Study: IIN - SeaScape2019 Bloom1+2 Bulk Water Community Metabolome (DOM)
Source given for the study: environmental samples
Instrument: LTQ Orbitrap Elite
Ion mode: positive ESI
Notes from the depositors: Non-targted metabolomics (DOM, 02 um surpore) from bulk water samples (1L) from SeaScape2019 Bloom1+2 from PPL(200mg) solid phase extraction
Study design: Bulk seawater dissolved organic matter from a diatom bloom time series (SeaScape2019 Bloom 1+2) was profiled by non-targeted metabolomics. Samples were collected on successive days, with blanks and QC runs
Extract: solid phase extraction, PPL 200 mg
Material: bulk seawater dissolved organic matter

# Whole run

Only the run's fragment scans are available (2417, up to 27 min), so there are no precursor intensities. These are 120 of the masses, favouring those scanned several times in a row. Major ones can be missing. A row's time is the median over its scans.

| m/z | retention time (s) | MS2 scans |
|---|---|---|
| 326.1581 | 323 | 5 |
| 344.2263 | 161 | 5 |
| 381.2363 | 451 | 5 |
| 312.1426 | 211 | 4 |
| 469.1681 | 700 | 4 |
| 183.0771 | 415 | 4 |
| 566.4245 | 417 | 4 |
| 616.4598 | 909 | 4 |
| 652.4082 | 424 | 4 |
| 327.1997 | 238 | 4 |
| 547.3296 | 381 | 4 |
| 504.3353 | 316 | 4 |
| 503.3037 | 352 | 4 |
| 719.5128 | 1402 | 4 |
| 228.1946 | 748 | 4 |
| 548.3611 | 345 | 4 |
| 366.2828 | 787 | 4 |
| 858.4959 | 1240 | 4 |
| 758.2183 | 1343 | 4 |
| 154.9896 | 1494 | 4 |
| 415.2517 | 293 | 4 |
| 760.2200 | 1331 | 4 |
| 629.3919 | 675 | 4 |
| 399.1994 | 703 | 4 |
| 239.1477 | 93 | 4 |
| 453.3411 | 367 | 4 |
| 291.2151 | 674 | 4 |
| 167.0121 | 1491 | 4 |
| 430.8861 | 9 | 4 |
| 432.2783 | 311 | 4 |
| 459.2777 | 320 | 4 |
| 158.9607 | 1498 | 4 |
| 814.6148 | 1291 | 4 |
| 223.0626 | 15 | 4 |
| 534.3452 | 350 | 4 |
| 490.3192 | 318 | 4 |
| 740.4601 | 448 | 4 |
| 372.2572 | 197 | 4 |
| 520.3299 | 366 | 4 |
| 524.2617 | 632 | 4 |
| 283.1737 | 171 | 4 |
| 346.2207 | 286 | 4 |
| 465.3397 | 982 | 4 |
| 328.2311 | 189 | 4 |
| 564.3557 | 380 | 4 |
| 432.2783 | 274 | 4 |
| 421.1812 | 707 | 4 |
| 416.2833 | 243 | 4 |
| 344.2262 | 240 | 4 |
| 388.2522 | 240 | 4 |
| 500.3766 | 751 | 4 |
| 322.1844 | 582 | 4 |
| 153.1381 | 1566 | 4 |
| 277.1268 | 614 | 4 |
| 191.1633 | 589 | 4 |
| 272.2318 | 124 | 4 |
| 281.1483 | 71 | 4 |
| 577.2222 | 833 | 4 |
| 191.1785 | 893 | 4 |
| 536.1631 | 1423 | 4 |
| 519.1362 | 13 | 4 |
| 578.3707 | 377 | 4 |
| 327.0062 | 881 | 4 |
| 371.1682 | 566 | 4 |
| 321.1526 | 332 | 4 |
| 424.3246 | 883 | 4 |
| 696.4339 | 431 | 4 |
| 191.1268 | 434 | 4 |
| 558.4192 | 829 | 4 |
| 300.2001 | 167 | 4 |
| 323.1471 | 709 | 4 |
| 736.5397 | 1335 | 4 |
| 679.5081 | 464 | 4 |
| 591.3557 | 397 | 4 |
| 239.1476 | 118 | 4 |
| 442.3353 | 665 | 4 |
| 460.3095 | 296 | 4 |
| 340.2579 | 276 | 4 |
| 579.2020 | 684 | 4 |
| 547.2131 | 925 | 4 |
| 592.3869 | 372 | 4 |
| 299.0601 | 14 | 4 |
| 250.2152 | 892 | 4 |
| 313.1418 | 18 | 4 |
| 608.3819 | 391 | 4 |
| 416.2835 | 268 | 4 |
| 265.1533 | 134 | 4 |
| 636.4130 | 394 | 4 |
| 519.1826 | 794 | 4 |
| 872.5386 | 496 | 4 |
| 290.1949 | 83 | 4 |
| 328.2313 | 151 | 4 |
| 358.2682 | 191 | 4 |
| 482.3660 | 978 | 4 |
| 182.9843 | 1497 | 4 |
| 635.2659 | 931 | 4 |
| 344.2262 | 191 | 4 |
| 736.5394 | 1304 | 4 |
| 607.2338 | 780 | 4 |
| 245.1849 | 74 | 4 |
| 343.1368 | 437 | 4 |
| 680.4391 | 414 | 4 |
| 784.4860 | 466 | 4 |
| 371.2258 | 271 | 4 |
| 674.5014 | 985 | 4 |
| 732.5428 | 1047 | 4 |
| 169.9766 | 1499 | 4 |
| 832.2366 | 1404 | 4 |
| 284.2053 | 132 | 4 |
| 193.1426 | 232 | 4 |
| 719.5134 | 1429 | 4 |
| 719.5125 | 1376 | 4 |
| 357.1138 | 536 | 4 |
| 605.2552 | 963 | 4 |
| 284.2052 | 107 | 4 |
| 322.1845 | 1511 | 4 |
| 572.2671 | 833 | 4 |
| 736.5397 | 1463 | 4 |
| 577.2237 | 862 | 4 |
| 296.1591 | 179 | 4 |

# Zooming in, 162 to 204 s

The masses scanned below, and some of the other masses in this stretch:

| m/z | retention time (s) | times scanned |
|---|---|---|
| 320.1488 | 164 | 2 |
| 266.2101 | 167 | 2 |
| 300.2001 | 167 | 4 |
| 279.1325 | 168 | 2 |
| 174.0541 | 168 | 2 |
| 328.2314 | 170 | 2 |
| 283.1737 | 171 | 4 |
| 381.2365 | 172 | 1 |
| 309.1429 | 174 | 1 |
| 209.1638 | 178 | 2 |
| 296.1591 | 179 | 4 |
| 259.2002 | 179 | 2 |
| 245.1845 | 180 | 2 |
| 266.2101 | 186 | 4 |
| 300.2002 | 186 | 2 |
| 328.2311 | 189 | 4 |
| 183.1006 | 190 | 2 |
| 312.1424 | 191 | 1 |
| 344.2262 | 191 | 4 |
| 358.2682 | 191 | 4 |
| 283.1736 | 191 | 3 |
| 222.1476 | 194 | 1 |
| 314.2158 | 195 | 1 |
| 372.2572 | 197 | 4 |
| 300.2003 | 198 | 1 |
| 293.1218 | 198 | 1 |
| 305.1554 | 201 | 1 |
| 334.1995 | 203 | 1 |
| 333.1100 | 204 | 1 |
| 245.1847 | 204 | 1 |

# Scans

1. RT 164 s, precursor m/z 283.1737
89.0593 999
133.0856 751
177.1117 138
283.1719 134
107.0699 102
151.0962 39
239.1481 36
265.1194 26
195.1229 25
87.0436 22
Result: Putatively Hexaethylene glycol (C12H26O7, [M+H]+): OCCOCCOCCOCCOCCOCCO. (Organic oxygen compounds / Organooxygen compounds).
Fragment ions:
- 87.0436: C4H7O2+
- 89.0593: C4H9O2+ (C8H18O5 lost)
- 133.0856: C6H13O3+ (C6H14O4 lost)
- 151.0962: C6H15O4+ (C6H12O3 lost)
- 177.1117: C8H17O4+ (C4H10O3 lost)
- 195.1229: C8H19O5+ (C4H8O2 lost)
- 239.1481: C10H23O6+ (C2H4O lost)
- 283.1719: precursor

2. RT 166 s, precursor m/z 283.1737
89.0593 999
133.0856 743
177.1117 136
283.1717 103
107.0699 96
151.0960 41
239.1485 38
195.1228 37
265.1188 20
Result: Neutral formula C12H26O7 ([M+H]+); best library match Hexaethylene glycol, SMILES OCCOCCOCCOCCOCCOCCO.
Fragment ions:
- 89.0593: C4H9O2+ (C8H18O5 lost)
- 133.0856: C6H13O3+ (C6H14O4 lost)
- 151.0960: C6H15O4+ (C6H12O3 lost)
- 177.1117: C8H17O4+ (C4H10O3 lost)
- 195.1228: C8H19O5+ (C4H8O2 lost)
- 239.1485: C10H23O6+ (C2H4O lost)
- 283.1717: precursor

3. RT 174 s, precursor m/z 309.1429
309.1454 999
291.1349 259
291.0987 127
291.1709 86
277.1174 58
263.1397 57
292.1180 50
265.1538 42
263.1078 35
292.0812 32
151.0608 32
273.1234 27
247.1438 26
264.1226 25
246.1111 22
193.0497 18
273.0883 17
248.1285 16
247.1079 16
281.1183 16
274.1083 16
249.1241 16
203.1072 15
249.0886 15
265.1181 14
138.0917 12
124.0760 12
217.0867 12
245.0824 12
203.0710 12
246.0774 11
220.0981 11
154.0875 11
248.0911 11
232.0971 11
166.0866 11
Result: Precursor loses NH3 to 292.1180, CH4O to 277.1174, 2 H2O to 273.1234, CO2 to 265.1538. Small ions: 151.0608 C6H7N4O+. No confident formula. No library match.

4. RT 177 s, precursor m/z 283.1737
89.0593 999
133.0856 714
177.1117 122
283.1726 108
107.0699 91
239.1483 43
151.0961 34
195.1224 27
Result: Neutral formula C12H26O7 ([M+H]+); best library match Hexaethylene glycol, SMILES C(COCCOCCOCCOCCO)OCCO. Belongs to Organic oxygen compounds > Organooxygen compounds.
Fragment ions:
- 89.0593: C4H9O2+ (C8H18O5 lost)
- 133.0856: C6H13O3+ (C6H14O4 lost)
- 151.0961: C6H15O4+ (C6H12O3 lost)
- 177.1117: C8H17O4+ (C4H10O3 lost)
- 195.1224: C8H19O5+ (C4H8O2 lost)
- 239.1483: C10H23O6+ (C2H4O lost)
- 283.1726: precursor

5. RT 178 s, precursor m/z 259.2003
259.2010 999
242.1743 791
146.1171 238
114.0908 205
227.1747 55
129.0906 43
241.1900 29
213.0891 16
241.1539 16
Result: Likely formula C13H26N2O3 ([M+H]+, ion C13H27N2O3+). Class: Fatty Acyls.
Chance of each structure for C13H26N2O3 [M+H]+:
- methyl 6-(6-aminohexanoylamino)hexanoate, COC(=O)CCCCCNC(=O)CCCCCN (in silico) 0.14
- other 0.86
Fragment ions:
- 114.0908: C6H12NO+ (C7H15NO2 lost)
- 129.0906: C7H13O2+ (C6H14N2O lost)
- 146.1171: C7H16NO2+ (C6H11NO lost)
- 227.1747: C12H23N2O2+ (CH4O lost)
- 242.1743: C13H24NO3+ (NH3 lost)
- 259.2010: precursor

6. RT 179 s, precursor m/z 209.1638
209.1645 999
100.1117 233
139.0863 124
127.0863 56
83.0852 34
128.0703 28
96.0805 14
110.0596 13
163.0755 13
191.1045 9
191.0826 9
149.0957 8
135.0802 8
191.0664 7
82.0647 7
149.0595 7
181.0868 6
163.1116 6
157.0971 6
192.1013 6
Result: Ion formula C12H21N2O+; adduct and structure open.
Fragment ions:
- 83.0852: C6H11+ (C6H10N2O lost)
- 96.0805: C6H10N+ (C6H11NO lost)
- 100.1117: C6H14N+ (C6H7NO lost)
- 110.0596: C6H8NO+ (C6H13N lost)
- 127.0863: C6H11N2O+ (C6H10 lost)
- 139.0863: C7H11N2O+ (C5H10 lost)
- 209.1645: precursor

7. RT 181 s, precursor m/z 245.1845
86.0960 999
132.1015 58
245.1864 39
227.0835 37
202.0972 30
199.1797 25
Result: Likely formula C12H24N2O3 ([M+H]+, ion C12H25N2O3+). Class: Carboxylic acids and derivatives.
Chance of each structure for C12H24N2O3 [M+H]+:
- Isoleucylisoleucine, CCC(C)C(N)C(=O)NC(C(=O)O)C(C)CC 0.06
- Leucylleucine, CC(C)CC(N)C(=O)NC(CC(C)C)C(=O)O 0.05
- H-Leu-Ile-OH, CCC(C)C(NC(=O)C(N)CC(C)C)C(=O)O 0.05
- H-Ile-Leu-OH, CCC(C)C(N)C(=O)NC(CC(C)C)C(=O)O 0.04
- other 0.80
Fragment ions:
- 86.0960: C5H12N+ (C7H13NO3 lost)
- 132.1015: C6H14NO2+ (C6H11NO lost)
- 245.1864: precursor

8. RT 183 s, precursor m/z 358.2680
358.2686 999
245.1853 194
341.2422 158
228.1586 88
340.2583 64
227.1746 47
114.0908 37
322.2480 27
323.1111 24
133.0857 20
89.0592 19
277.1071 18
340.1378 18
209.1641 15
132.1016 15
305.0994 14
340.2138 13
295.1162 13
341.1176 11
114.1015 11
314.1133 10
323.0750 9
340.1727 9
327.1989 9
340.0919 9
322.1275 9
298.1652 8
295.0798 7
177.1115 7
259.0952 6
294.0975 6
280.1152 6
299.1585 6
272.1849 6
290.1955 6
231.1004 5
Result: Tentatively 6-[6-(6-aminohexanoylamino)hexanoylamino]hexanoic acid, NCCCCCC(=O)NCCCCCC(=O)NCCCCCC(=O)O (C18H35N3O4, [M+H]+).
Chance of each structure for C18H35N3O4 [M+H]+:
- 6-[6-(6-aminohexanoylamino)hexanoylamino]hexanoic acid, NCCCCCC(=O)NCCCCCC(=O)NCCCCCC(=O)O 0.52
- other 0.48
Fragment ions:
- 114.0908: C6H12NO+
- 114.1015: C5H12N3+
- 132.1016: C6H14NO2+
- 209.1641: C12H21N2O+ (C6H15NO3 lost)
- 227.1746: C12H23N2O2+ (C6H13NO2 lost)
- 228.1586: C12H22NO3+ (C6H14N2O lost)
- 245.1853: C12H25N2O3+ (C6H11NO lost)
- 322.2480: C18H32N3O2+ (2 H2O lost)
- 340.2583: C18H34N3O3+ (H2O lost)
- 341.2422: C18H33N2O4+ (NH3 lost)
- 358.2686: precursor

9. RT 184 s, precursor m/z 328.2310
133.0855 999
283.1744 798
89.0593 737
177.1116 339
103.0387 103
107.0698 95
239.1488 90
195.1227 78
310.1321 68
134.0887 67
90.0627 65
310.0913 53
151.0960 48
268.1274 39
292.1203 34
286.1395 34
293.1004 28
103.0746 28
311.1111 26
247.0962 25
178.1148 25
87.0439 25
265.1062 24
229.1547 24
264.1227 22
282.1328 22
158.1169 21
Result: Tentatively CCOCCOCCOCCOCCOCCOCCO (C14H30O7, [M+NH4]+). Class: Organooxygen compounds.
Chance of each structure for C14H30O7 [M+NH4]+:
- CCOCCOCCOCCOCCOCCOCCO 0.60
- other 0.40
Fragment ions:
- 89.0593: C4H9O2+
- 103.0387: C4H7O3+
- 107.0698: C4H11O3+
- 133.0855: C6H13O3+
- 151.0960: C6H15O4+ (C8H19NO3 lost)
- 177.1116: C8H17O4+
- 195.1227: C8H19O5+ (C6H15NO2 lost)
- 239.1488: C10H23O6+ (C4H11NO lost)
- 283.1744: C12H27O7+ (C2H7N lost)

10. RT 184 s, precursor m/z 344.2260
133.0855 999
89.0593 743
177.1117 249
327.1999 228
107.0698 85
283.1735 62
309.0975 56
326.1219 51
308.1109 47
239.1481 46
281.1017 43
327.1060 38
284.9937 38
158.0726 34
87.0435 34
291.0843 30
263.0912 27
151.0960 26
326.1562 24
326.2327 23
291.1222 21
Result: Likely heptaethylene glycol, OCCOCCOCCOCCOCCOCCOCCO or a close isomer (C14H30O8, [M+NH4]+).
Chance of each structure for C14H30O8 [M+NH4]+:
- heptaethylene glycol, OCCOCCOCCOCCOCCOCCOCCO 0.14
- other 0.86
Fragment ions:
- 89.0593: C4H9O2+
- 107.0698: C4H11O3+
- 133.0855: C6H13O3+
- 177.1117: C8H17O4+
- 239.1481: C10H23O6+ (C4H11NO2 lost)
- 283.1735: C12H27O7+ (C2H7NO lost)
- 327.1999: C14H31O8+ (NH3 lost)

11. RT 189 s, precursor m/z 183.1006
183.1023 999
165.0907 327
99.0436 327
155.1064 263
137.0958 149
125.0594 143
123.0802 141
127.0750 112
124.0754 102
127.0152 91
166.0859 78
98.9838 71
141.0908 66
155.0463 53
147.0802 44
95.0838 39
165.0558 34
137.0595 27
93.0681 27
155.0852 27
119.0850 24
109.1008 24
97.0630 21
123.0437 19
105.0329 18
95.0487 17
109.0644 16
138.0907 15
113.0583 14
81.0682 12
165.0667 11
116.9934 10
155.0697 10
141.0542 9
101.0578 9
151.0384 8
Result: Ion formula C10H15O3+; adduct and structure open.
Fragment ions:
- 95.0487: C6H7O+ (C4H8O2 lost)
- 99.0436: C5H7O2+ (C5H8O lost)
- 105.0329: C7H5O+
- 109.0644: C7H9O+ (C3H6O2 lost)
- 109.1008: C8H13+ (C2H2O3 lost)
- 113.0583: C6H9O2+ (C4H6O lost)
- 119.0850: C9H11+ (CH2O2 + H2O lost)
- 123.0437: C7H7O2+ (C3H8O lost)
- 123.0802: C8H11O+ (C2H4O2 lost)
- 125.0594: C7H9O2+ (C3H6O lost)
- 127.0750: C7H11O2+ (C3H4O lost)
- 137.0595: C8H9O2+ (C2H6O lost)
- 137.0958: C9H13O+ (CH2O2 lost)
- 141.0908: C8H13O2+ (C2H2O lost)
- 147.0802: C10H11O+ (2 H2O lost)
- 155.1064: C9H15O2+ (CO lost)
- 165.0907: C10H13O2+ (H2O lost)
- 183.1023: precursor

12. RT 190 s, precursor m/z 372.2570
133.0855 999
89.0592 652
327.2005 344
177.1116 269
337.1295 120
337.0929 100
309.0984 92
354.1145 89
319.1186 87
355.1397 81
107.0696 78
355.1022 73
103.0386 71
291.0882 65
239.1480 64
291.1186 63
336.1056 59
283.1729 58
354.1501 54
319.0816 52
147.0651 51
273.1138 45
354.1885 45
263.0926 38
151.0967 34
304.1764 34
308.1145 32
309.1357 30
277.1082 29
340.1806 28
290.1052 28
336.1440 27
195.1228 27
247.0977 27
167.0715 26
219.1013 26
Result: Likely formula C16H34O8 ([M+NH4]+, ion C16H38NO8+). Class: Organooxygen compounds.
Chance of each structure for C16H34O8 [M+NH4]+:
- CCOCCOCCOCCOCCOCCOCCOCCO 0.20
- other 0.80
Fragment ions:
- 89.0592: C4H9O2+
- 103.0386: C4H7O3+
- 107.0696: C4H11O3+
- 133.0855: C6H13O3+
- 147.0651: C6H11O4+
- 177.1116: C8H17O4+
- 239.1480: C10H23O6+ (C6H15NO2 lost)
- 327.2005: C14H31O8+ (C2H7N lost)

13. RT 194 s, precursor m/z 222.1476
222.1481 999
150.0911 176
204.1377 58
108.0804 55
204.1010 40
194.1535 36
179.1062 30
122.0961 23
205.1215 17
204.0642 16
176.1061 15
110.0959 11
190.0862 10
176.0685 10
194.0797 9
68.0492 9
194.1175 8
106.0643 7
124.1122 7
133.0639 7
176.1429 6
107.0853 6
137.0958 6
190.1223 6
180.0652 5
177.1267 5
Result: Ion formula C13H20NO2+; adduct and structure open.
Fragment ions:
- 68.0492: C4H6N+ (C9H14O2 lost)
- 108.0804: C7H10N+ (C6H10O2 lost)
- 110.0959: C7H12N+ (C6H8O2 lost)
- 122.0961: C8H12N+ (C5H8O2 lost)
- 150.0911: C9H12NO+ (C4H8O lost)
- 176.1061: C11H14NO+ (C2H6O lost)
- 179.1062: C11H15O2+ (C2H5N lost)
- 194.1175: C11H16NO2+ (C2H4 lost)
- 194.1535: C12H20NO+ (CO lost)
- 204.1377: C13H18NO+ (H2O lost)
- 205.1215: C13H17O2+ (NH3 lost)
- 222.1481: precursor

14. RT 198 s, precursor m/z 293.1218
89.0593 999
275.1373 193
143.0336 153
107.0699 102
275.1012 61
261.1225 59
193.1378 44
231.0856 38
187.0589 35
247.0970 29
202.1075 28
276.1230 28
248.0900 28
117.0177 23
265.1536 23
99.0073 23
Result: Likely formula C12H20O8 ([M+H]+, ion C12H21O8+).
Chance of each structure for C12H20O8 [M+H]+:
- bis[2-(2-hydroxyethoxy)ethyl] (Z)-but-2-enedioate, O=C(C=CC(=O)OCCOCCO)OCCOCCO 0.49
- bis(4,4-dihydroxybutyl) (Z)-but-2-enedioate, O=C(C=CC(=O)OCCCC(O)O)OCCCC(O)O 0.04
- other 0.47
Fragment ions:
- 89.0593: C4H9O2+
- 107.0699: C4H11O3+ (C8H10O5 lost)
- 143.0336: C6H7O4+ (C6H14O4 lost)

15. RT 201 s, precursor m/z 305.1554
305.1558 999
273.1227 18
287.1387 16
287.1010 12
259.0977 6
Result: Ion formula C12H26NaO7+; adduct and structure open. Another ion of the same compound would help confirm this.

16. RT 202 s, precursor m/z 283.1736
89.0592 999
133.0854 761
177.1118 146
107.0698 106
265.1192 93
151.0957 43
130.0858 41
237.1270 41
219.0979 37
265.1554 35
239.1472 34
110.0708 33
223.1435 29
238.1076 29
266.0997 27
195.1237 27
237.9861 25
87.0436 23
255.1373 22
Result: Likely Hexaethylene glycol, OCCOCCOCCOCCOCCOCCO (C12H26O7, [M+H]+). Class: Organooxygen compounds.
Chance of each structure for C12H26O7 [M+H]+:
- Hexaethylene glycol, OCCOCCOCCOCCOCCOCCO 0.82
- other 0.18
Fragment ions:
- 89.0592: C4H9O2+ (C8H18O5 lost)
- 107.0698: C4H11O3+ (C8H16O4 lost)
- 133.0854: C6H13O3+ (C6H14O4 lost)
- 151.0957: C6H15O4+ (C6H12O3 lost)
- 177.1118: C8H17O4+ (C4H10O3 lost)

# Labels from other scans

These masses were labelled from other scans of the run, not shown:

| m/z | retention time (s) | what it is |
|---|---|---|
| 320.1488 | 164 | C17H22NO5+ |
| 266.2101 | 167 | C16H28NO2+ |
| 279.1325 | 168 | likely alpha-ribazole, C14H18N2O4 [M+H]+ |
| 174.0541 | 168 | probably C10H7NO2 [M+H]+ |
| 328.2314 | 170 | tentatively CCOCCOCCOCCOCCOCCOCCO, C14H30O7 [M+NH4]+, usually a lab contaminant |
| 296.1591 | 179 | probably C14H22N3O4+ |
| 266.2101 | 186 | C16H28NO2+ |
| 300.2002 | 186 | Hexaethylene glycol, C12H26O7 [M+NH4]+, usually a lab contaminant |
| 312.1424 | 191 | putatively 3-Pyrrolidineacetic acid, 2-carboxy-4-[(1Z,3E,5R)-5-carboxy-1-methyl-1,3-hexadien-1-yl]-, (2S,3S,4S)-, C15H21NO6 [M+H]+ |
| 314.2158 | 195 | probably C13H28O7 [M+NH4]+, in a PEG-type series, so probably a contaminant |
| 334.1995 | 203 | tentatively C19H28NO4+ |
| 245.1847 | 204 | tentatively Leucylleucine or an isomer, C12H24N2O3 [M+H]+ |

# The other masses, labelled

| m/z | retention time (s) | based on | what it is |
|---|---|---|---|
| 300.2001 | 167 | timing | probably [M+NH4]+ of the molecule that gives 283.1737 (putatively Hexaethylene glycol), usually a lab contaminant |
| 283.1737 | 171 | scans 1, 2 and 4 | putatively Hexaethylene glycol, C12H26O7 [M+H]+, usually a lab contaminant |
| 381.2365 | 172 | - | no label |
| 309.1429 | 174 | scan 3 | no label |
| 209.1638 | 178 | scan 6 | C12H21N2O+ |
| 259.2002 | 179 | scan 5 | probably C13H26N2O3 [M+H]+ |
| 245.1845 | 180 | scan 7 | probably C12H24N2O3 [M+H]+ |
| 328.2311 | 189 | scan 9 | tentatively CCOCCOCCOCCOCCOCCOCCO, C14H30O7 [M+NH4]+, usually a lab contaminant |
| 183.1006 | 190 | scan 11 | C10H15O3+ |
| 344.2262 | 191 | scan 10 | likely heptaethylene glycol or an isomer, C14H30O8 [M+NH4]+, usually a lab contaminant |
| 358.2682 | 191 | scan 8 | tentatively 6-[6-(6-aminohexanoylamino)hexanoylamino]hexanoic acid, C18H35N3O4 [M+H]+, usually a lab contaminant |
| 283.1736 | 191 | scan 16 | likely Hexaethylene glycol, C12H26O7 [M+H]+, usually a lab contaminant |
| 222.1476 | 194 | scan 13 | C13H20NO2+ |
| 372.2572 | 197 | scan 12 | probably C16H34O8 [M+NH4]+, in a PEG-type series, so probably a contaminant |
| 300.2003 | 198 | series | likely a PEG-type polymer or detergent, in a series 44.026 Da apart in neutral mass |
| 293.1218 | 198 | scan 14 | probably C12H20O8 [M+H]+ |
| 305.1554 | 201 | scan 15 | probably C12H26NaO7+ |
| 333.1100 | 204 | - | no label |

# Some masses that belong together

- At 171 s, 2 masses probably come from one molecule, putatively Hexaethylene glycol (C12H26O7), usually a lab contaminant: 283.1737 [M+H]+ and 300.2001 [M+NH4]+.